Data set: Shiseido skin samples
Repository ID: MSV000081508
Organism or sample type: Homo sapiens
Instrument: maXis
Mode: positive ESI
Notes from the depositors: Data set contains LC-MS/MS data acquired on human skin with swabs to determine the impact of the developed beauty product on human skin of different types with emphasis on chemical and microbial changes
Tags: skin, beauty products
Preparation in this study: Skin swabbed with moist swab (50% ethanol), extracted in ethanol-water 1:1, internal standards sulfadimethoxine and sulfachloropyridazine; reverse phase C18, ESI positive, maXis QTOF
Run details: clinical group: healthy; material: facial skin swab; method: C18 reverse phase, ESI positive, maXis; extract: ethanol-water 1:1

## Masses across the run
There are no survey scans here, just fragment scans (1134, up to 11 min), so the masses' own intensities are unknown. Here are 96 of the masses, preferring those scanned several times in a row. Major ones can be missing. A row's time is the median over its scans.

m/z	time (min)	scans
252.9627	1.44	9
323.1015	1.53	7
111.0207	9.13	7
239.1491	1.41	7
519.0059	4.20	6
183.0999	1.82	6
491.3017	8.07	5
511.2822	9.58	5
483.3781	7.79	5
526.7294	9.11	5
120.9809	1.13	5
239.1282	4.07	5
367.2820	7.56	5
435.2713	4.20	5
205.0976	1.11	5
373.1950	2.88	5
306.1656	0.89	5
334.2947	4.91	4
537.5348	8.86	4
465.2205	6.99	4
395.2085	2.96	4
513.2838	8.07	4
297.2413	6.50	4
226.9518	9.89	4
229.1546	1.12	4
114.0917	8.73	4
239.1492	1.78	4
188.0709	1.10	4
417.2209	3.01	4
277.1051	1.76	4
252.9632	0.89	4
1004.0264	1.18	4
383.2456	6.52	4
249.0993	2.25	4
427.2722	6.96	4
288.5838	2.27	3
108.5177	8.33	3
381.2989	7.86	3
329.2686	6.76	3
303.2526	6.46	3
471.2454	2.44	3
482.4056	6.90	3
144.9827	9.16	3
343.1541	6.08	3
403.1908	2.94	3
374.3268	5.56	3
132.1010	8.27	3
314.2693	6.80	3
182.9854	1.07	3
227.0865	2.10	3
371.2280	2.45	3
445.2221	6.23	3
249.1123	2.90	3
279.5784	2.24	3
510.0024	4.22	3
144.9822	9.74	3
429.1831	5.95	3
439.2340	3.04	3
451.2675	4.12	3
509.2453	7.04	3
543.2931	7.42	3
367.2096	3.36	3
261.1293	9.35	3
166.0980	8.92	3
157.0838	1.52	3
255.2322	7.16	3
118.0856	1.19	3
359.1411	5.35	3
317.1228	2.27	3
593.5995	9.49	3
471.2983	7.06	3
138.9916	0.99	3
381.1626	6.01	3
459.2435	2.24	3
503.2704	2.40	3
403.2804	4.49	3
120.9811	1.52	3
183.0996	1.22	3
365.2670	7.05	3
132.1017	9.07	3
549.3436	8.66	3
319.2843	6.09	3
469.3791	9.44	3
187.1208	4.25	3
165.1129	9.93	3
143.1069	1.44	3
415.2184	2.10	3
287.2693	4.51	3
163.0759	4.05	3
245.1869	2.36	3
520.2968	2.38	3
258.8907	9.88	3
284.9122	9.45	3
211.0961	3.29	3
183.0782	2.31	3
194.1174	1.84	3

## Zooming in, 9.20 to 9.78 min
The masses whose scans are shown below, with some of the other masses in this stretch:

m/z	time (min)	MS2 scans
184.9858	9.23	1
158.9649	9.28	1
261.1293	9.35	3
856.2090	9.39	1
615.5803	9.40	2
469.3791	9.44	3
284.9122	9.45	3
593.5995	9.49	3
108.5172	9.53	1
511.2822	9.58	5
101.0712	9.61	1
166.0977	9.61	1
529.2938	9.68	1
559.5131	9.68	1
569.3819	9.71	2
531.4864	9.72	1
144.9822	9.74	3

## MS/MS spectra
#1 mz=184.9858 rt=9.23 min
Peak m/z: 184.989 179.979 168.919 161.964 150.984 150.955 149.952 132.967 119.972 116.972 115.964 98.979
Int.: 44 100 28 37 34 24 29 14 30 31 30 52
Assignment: Reads as inorganic or metal-containing ion. This scan alone may not settle the call.

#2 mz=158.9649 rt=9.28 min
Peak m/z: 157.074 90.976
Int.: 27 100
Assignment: Reads as salt cluster ion. This scan alone may not settle the call.

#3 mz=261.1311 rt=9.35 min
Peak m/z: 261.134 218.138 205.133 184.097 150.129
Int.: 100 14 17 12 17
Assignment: Best ion formula, uncertain: C10H22NaO6+. This ion alone may not settle the call.

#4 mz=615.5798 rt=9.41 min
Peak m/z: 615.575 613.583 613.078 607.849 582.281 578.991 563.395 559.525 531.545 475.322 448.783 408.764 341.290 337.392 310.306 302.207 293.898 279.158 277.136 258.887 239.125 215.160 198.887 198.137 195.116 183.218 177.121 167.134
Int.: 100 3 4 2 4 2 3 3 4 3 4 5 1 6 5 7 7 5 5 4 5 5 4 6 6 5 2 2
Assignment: Best ion formula, uncertain: C38H76N2NaO2+. This ion alone may not settle the call.

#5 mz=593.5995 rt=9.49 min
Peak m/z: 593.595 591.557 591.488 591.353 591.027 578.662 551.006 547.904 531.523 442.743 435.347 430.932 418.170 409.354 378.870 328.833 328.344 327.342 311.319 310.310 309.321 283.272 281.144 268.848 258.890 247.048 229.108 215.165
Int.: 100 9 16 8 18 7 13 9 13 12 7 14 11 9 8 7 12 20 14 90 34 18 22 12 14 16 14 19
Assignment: Best ion formula, uncertain: C38H77N2O2+.

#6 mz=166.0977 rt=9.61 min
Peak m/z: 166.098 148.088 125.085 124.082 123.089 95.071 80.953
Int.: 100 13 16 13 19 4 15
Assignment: Best ion formula, uncertain: C8H12N3O+. This scan alone may not settle the call.

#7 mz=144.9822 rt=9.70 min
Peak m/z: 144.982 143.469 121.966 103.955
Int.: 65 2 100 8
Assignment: The ion is C5H2N2NaS+. This scan alone may not settle the call. Some main peaks are unassigned, so the spectrum may be mixed.

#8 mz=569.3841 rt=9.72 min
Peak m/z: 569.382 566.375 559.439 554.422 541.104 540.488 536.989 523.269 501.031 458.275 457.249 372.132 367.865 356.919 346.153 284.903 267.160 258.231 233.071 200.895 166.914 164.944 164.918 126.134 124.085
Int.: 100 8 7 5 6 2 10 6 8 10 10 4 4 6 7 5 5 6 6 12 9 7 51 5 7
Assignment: The ion is C33H54NaO6+. This ion alone may not settle the call.

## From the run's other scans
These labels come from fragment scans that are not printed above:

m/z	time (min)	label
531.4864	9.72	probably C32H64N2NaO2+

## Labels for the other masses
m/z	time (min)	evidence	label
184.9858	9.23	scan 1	probably an inorganic or metal-containing ion
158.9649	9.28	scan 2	probably a salt cluster ion
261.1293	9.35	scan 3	tentatively C10H22NaO6+
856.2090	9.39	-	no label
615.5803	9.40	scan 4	tentatively C38H76N2NaO2+
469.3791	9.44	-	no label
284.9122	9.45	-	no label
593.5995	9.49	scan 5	tentatively C38H77N2O2+
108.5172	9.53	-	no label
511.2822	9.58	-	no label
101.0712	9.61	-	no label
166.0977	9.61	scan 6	tentatively C8H12N3O+
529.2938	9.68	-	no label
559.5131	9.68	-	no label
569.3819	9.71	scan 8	probably C33H54NaO6+
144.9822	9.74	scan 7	probably C5H2N2NaS+ (the spectrum may be mixed)